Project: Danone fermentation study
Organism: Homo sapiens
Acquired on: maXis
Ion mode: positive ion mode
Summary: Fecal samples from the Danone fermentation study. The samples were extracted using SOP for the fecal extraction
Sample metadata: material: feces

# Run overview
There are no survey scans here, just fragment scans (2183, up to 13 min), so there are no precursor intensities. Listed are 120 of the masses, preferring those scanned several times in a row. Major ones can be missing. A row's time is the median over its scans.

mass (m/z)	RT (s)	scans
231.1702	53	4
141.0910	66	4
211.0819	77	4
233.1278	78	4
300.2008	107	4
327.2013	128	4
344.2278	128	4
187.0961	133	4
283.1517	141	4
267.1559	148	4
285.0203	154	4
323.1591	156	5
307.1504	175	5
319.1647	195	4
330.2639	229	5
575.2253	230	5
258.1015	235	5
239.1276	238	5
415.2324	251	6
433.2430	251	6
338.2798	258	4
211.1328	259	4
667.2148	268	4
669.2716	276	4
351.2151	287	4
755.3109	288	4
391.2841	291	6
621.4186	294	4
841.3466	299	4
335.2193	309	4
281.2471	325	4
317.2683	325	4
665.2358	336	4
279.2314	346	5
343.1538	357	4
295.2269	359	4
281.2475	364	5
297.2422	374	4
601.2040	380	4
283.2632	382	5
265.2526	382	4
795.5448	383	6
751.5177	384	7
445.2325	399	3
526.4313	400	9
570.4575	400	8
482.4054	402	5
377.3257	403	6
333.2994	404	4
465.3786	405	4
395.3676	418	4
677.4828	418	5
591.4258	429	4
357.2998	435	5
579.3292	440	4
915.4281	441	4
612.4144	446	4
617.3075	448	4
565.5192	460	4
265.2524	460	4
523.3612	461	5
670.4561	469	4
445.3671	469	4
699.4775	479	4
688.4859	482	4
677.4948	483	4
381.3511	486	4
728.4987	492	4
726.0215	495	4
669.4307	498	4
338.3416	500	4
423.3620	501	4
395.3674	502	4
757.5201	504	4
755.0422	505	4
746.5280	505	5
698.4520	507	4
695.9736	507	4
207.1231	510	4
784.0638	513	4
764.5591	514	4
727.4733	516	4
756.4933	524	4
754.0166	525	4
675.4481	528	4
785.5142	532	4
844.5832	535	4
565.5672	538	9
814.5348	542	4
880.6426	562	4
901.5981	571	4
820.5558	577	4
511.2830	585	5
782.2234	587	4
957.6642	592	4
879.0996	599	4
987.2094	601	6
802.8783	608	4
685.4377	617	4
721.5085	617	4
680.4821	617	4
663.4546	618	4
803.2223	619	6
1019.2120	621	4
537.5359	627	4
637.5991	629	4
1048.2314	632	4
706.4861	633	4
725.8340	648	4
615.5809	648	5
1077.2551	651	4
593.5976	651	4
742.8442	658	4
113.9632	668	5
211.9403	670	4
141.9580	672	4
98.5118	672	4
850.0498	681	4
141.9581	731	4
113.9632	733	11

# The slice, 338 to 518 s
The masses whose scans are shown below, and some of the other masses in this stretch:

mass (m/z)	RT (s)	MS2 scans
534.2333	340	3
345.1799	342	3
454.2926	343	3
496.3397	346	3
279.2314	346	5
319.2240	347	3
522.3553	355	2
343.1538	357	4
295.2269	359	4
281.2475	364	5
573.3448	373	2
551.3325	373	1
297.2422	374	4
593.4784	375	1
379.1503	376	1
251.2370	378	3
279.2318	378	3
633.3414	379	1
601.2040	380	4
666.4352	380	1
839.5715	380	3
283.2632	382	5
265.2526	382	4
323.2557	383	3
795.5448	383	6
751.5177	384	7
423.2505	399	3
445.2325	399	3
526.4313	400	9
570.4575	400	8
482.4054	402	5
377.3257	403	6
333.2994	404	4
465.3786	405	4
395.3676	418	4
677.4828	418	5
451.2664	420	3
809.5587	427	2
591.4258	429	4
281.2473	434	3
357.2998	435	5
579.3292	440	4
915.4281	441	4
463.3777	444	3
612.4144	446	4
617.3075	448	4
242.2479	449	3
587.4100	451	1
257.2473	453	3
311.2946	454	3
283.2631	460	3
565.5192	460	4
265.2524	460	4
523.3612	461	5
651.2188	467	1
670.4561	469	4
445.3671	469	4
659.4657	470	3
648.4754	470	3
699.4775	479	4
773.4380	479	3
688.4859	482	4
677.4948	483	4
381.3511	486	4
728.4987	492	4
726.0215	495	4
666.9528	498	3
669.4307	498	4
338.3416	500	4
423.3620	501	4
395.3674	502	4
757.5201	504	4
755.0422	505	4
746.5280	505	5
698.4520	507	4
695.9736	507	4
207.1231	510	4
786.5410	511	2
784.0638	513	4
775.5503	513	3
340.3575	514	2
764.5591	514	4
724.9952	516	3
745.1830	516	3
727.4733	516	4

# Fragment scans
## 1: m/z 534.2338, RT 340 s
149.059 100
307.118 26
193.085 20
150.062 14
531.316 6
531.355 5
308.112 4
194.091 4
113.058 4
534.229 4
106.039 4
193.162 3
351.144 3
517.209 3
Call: Ion C27H36NO10+, likely [M+NH4]+ of C27H32O10; structure open. Confidence 0.93.
Chance of each structure for C27H32O10 [M+NH4]+:
- O=C(CCCC(=O)OCCOCCOC(=O)c1ccccc1)OCCOCCOC(=O)c1ccccc1 (in silico): 20%
- none of these: 80%
Peaks:
- 534.229: precursor
- 308.112: C15H18NO6+
- 307.118: C16H19O6+
- 193.085: C11H13O3+
- 149.059: C9H9O2+

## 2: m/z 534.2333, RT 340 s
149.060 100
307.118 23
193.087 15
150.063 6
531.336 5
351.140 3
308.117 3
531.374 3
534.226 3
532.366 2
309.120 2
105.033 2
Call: Ion C27H36NO10+, likely [M+NH4]+ of C27H32O10; structure open. Confidence 0.95.
Chance of each structure for C27H32O10 [M+NH4]+:
- O=C(CCCC(=O)OCCOCCOC(=O)c1ccccc1)OCCOCCOC(=O)c1ccccc1 (in silico): 20%
- none of these: 80%
Peaks:
- 534.226: precursor
- 307.118: C16H19O6+
- 193.087: C14H11N+•
- 149.060: C9H9O2+

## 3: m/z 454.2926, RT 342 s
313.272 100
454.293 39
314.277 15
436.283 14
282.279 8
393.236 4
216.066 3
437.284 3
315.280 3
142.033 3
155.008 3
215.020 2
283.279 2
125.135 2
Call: LPE 16:0, C21H44NO7P, [M+H]+; lysophosphatidylethanolamine by its class-specific fragments.
Peaks:
- 454.293: precursor
- 436.283: C21H43NO6P+ (loss of H2O)
- 313.272: C19H37O3+ (loss of C2H8NO4P)
- 282.279: C18H36NO+ (loss of C3H9O6P)

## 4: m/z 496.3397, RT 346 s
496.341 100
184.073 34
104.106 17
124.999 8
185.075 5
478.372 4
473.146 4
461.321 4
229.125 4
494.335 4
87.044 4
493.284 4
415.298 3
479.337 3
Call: lysophosphatidylcholine; LPC 16:0; C24H50NO7P; [M+H]+.
Peaks:
- 496.341: precursor
- 415.298: C23H44O4P+
- 184.073: C5H15NO4P+
- 124.999: C2H6O4P+
- 104.106: C5H14NO+
- 87.044: C4H7O2+

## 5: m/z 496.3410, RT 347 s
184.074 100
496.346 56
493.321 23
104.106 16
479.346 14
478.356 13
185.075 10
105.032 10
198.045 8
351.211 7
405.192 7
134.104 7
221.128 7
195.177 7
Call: Lipid: LPC 16:0 (C24H50NO7P, [M+H]+). The spectrum gives chain length, not branching or attachment site.
Peaks:
- 105.032: C7H5O+
- 104.106: C5H14NO+

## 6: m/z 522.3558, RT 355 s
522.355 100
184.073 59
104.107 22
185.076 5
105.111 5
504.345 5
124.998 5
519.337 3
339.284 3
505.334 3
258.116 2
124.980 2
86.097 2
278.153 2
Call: [M+H]+ of LPC 18:1, C26H52NO7P (rule-based lipid annotation). The chain is known only by its carbons and double bonds.
Peaks:
- 522.355: precursor
- 504.345: C26H51NO6P+ (loss of H2O)
- 184.073: C5H15NO4P+
- 104.107: C5H14NO+

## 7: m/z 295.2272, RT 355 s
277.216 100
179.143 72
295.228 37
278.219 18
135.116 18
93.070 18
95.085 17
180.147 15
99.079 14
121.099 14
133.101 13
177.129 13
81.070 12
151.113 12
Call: Ion C18H31O3+, likely [M+H]+ of C18H30O3; structure open. Confidence 0.91.
Peaks:
- 295.228: precursor
- 277.216: C18H29O2+ (loss of H2O)
- 179.143: C12H19O+ (loss of C6H12O2)
- 135.116: C10H15+ (loss of C8H16O3)
- 133.101: C10H13+ (loss of C8H18O3)
- 95.085: C7H11+
- 93.070: C7H9+
- 81.070: C6H9+

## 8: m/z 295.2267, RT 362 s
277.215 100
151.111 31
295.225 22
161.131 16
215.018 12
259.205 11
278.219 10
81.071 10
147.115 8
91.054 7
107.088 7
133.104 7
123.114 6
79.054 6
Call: The ion is C18H31O3+. Confidence 1.00.
Peaks:
- 295.225: precursor
- 277.215: C18H29O2+ (loss of H2O)
- 259.205: C18H27O+ (loss of 2 H2O)
- 151.111: C10H15O+ (loss of C8H16O2)
- 91.054: C7H7+
- 81.071: C6H9+
- 79.054: C6H7+

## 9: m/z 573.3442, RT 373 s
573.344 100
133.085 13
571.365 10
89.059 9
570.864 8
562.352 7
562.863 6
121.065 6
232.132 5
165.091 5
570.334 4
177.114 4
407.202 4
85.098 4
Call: Fragments with one fitting formula: 133.085 C6H13O3+, 121.065 C8H9O+, 89.059 C4H9O2+.

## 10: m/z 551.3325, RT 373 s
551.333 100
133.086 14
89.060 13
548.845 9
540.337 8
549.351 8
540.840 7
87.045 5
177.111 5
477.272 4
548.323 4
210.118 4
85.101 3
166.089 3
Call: Fragments with one fitting formula: 89.060 C4H9O2+, 85.101 C6H13+.

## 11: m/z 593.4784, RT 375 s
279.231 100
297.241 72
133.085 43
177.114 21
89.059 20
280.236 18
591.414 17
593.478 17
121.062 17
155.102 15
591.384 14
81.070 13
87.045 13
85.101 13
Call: Ion formula probably C36H65O6+. A better scan would help confirm this. Confidence 0.85.
Peaks:
- 593.478: precursor
- 297.241: C18H33O3+
- 279.231: C18H31O2+
- 87.045: C4H7O2+
- 85.101: C6H13+
- 81.070: C6H9+

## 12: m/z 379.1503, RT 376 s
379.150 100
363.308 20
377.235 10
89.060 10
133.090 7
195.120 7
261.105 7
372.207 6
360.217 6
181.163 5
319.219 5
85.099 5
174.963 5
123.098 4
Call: Fragments with one fitting formula: 89.060 C4H9O2+.

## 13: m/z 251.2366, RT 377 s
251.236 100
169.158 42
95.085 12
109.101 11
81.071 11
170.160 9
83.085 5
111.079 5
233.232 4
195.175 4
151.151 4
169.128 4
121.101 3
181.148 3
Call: Ion C17H31O+, likely [M+H]+ of C17H30O; structure open. Confidence 0.70.
Peaks:
- 251.236: precursor
- 169.158: C11H21O+ (loss of C6H10)
- 121.101: C9H13+ (loss of C8H18O)
- 109.101: C8H13+ (loss of C9H18O)
- 95.085: C7H11+ (loss of C10H20O)
- 83.085: C6H11+ (loss of C11H20O)
- 81.071: C6H9+ (loss of C11H22O)

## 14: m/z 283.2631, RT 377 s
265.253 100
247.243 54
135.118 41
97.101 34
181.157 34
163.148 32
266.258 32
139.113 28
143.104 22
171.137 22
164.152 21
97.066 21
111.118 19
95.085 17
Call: The ion is C18H35O2+.

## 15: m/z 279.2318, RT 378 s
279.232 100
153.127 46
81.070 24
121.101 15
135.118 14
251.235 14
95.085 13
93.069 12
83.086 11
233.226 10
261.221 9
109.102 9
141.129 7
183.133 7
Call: The ion is C18H31O2+. A better scan would help confirm this. Confidence 0.98.
Peaks:
- 279.232: precursor
- 261.221: C18H29O+ (loss of H2O)
- 233.226: C17H29+ (loss of CH2O2)
- 153.127: C10H17O+ (loss of C8H14O)
- 121.101: C9H13+ (loss of C9H18O2)
- 95.085: C7H11+ (loss of C11H20O2)
- 93.069: C7H9+ (loss of C11H22O2)
- 83.086: C6H11+ (loss of C12H20O2)
- 81.070: C6H9+ (loss of C12H22O2)

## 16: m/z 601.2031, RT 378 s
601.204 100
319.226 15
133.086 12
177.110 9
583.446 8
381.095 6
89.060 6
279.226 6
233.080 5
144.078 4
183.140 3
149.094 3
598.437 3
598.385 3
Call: Ion formula probably C32H34NaO10+. A better scan would help confirm this.

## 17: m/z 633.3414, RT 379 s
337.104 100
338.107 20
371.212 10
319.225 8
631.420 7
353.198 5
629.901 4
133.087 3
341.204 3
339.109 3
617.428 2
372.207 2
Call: Ion formula probably C36H50NaO8+. Confidence 0.67.
Peaks:
- 337.104: C18H18NaO5+
- 319.225: C18H32NaO3+

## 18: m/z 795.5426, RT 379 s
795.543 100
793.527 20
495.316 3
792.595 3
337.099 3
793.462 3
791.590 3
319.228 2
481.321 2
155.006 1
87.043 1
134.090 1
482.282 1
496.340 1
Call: Ion formula probably C39H80NaO14+. This ion alone may not settle the call.

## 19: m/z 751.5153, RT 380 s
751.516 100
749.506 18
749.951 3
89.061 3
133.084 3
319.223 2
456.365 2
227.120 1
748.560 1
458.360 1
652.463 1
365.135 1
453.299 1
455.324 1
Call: Ion formula probably C37H76NaO13+. This ion alone may not settle the call.

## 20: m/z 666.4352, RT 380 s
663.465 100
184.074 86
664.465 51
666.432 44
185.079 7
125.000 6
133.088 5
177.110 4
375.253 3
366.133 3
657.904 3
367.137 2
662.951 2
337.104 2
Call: Ion formula probably C33H65NO10P+. A better scan would help confirm this. Some main peaks are unassigned, so the spectrum may be mixed.

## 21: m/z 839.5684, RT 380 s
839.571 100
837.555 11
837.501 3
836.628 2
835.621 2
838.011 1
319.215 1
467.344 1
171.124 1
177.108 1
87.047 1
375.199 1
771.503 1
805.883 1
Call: Ion formula probably C41H84NaO15+. This ion alone may not settle the call.

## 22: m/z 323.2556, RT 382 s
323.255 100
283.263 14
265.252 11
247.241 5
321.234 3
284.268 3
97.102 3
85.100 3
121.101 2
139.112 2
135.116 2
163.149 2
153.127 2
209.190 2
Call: Ion formula probably C18H36NaO3+. Confidence 0.85.
Peaks:
- 323.255: precursor
- 283.263: C18H35O2+ (loss of HNaO)
- 265.252: C18H33O+
- 247.241: C18H31+
- 209.190: C14H25O+
- 153.127: C10H17O+
- 139.112: C9H15O+
- 135.116: C10H15+
- 121.101: C9H13+
- 85.100: C6H13+

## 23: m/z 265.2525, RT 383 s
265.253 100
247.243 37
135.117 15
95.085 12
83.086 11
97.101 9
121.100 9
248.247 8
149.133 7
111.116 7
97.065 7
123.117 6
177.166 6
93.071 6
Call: The ion is C18H33O+. Confidence 1.00. Likely class: Fatty Acyls.
Peaks:
- 265.253: precursor
- 247.243: C18H31+ (loss of H2O)
- 149.133: C11H17+ (loss of C7H16O)
- 135.117: C10H15+ (loss of C8H18O)
- 123.117: C9H15+ (loss of C9H18O)
- 121.100: C9H13+ (loss of C9H20O)
- 111.116: C8H15+ (loss of C10H18O)
- 97.101: C7H13+ (loss of C11H20O)
- 97.065: C6H9O+ (loss of C12H24)
- 95.085: C7H11+ (loss of C11H22O)
- 93.071: C7H9+ (loss of C11H24O)
- 83.086: C6H11+ (loss of C12H22O)

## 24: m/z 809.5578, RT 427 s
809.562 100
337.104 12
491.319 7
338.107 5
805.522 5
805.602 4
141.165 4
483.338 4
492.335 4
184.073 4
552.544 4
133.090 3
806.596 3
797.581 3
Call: No confident match or formula.

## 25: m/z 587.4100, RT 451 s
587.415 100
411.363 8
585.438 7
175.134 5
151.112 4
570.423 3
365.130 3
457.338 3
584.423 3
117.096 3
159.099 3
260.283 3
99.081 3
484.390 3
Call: Fragments with one fitting formula: 151.112 C10H15O+, 99.081 C6H11O+.

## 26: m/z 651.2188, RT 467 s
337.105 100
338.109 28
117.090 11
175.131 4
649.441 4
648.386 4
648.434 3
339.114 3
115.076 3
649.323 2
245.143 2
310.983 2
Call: The ion is C36H36NaO10+. A better scan would help confirm this. Confidence 0.93.

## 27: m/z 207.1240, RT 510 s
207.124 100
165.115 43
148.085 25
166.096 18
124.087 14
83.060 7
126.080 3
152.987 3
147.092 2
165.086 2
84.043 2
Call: The ion is C10H15N4O+.

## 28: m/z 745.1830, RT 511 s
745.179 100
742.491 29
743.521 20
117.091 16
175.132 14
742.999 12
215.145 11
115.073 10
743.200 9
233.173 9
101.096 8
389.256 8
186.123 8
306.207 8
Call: Fragments with one fitting formula: 117.091 C6H13O2+, 101.096 C6H13O+.

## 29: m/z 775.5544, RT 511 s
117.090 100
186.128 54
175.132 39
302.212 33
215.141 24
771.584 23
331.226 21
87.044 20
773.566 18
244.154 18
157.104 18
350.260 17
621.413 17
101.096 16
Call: Fragments with one fitting formula: 117.090 C6H13O2+, 101.096 C6H13O+, 87.044 C4H7O2+.

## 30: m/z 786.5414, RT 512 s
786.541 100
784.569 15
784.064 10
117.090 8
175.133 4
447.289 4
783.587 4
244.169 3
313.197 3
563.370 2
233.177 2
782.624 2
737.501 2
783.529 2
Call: Ion formula probably C46H77NO7P+. A better scan would help confirm this.

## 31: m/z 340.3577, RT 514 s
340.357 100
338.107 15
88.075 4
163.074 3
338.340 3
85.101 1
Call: Ion formula probably C22H46NO+.

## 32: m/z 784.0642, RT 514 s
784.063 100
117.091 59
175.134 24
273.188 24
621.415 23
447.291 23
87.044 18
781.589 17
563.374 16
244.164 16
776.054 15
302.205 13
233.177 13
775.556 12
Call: Fragments with one fitting formula: 117.091 C6H13O2+, 87.044 C4H7O2+.

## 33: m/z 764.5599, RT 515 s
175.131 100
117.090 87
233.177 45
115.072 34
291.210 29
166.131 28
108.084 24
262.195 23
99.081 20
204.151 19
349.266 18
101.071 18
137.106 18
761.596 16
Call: Ion formula probably C44H79NO7P+. A better scan would help confirm this.

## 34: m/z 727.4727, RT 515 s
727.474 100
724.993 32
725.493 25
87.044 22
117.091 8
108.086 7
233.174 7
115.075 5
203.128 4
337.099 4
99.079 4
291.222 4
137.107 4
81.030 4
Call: Fragments with one fitting formula: 137.107 C8H13N2+, 117.091 C6H13O2+, 87.044 C4H7O2+.

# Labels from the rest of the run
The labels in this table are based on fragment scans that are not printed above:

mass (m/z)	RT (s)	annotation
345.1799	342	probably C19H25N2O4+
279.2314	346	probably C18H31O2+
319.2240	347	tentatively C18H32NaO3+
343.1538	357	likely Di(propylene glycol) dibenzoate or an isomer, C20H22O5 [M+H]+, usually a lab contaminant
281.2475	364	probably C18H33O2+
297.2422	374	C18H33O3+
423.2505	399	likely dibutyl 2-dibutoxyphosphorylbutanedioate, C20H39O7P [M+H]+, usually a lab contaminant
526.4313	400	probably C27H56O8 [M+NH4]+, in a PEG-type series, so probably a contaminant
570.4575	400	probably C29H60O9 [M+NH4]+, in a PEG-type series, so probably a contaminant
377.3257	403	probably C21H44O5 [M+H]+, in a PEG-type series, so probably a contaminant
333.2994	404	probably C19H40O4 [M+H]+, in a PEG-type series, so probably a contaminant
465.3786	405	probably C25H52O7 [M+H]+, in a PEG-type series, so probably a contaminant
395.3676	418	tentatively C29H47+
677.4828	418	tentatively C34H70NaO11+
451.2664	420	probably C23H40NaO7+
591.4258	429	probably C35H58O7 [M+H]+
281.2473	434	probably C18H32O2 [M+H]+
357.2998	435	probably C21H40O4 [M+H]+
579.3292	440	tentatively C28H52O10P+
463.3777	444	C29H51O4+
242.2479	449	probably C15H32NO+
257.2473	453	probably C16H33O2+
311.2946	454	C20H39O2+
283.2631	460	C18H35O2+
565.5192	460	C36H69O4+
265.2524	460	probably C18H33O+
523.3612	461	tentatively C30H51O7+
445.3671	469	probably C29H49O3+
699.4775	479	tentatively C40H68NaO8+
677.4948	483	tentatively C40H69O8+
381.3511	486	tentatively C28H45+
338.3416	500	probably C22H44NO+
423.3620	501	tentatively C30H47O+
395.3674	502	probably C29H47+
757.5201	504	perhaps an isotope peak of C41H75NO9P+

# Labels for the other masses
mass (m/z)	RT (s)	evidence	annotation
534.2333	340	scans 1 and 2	probably C27H32O10 [M+NH4]+
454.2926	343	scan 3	LPE 16:0, C21H44NO7P [M+H]+
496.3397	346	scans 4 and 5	LPC 16:0, C24H50NO7P [M+H]+
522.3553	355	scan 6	LPC 18:1, C26H52NO7P [M+H]+
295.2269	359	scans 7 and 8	probably C18H30O3 [M+H]+
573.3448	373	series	probably a PEG-type polymer or detergent, one of a series with steps of C2H4O
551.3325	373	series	probably a PEG-type polymer or detergent, one of a series with steps of C2H4O
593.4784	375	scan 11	tentatively C36H65O6+
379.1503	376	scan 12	unknown
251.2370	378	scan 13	probably C17H30O [M+H]+
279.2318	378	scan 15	probably C18H31O2+
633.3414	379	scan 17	tentatively C36H50NaO8+
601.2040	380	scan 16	tentatively C32H34NaO10+
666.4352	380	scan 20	tentatively C33H65NO10P+ (the spectrum may be mixed)
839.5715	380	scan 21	tentatively C41H84NaO15+
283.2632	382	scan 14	probably C18H35O2+
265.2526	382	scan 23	C18H33O+
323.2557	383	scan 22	tentatively C18H36NaO3+
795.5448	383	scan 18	tentatively C39H80NaO14+
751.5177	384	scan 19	tentatively C37H76NaO13+
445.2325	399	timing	probably [M+Na]+ of the molecule that gives 423.2505 (likely dibutyl 2-dibutoxyphosphorylbutanedioate), usually a lab contaminant
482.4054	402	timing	probably [M+NH4]+ of the molecule that gives 465.3786 (C25H52O7), in a PEG-type series, so probably a contaminant
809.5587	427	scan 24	unknown
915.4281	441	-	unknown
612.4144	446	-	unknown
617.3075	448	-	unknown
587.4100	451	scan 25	unknown
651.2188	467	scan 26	probably C36H36NaO10+
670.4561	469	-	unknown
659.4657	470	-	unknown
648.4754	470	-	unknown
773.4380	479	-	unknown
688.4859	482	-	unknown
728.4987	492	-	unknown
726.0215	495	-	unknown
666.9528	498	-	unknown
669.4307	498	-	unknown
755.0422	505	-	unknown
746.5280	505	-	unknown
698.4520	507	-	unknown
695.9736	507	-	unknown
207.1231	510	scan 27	probably C10H15N4O+
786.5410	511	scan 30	tentatively C46H77NO7P+
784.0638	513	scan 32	unknown
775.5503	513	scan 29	unknown
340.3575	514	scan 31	tentatively C22H46NO+
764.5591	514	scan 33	tentatively C44H79NO7P+
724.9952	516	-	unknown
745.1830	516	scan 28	unknown
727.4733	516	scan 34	unknown

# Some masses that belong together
- At 399 s, 2 masses probably come from one molecule, likely dibutyl 2-dibutoxyphosphorylbutanedioate (C20H39O7P), usually a lab contaminant: 423.2505 [M+H]+ and 445.2325 [M+Na]+.
- At 405 s, 2 masses probably come from one molecule, C25H52O7, in a PEG-type series, so probably a contaminant: 465.3786 [M+H]+ and 482.4054 [M+NH4]+.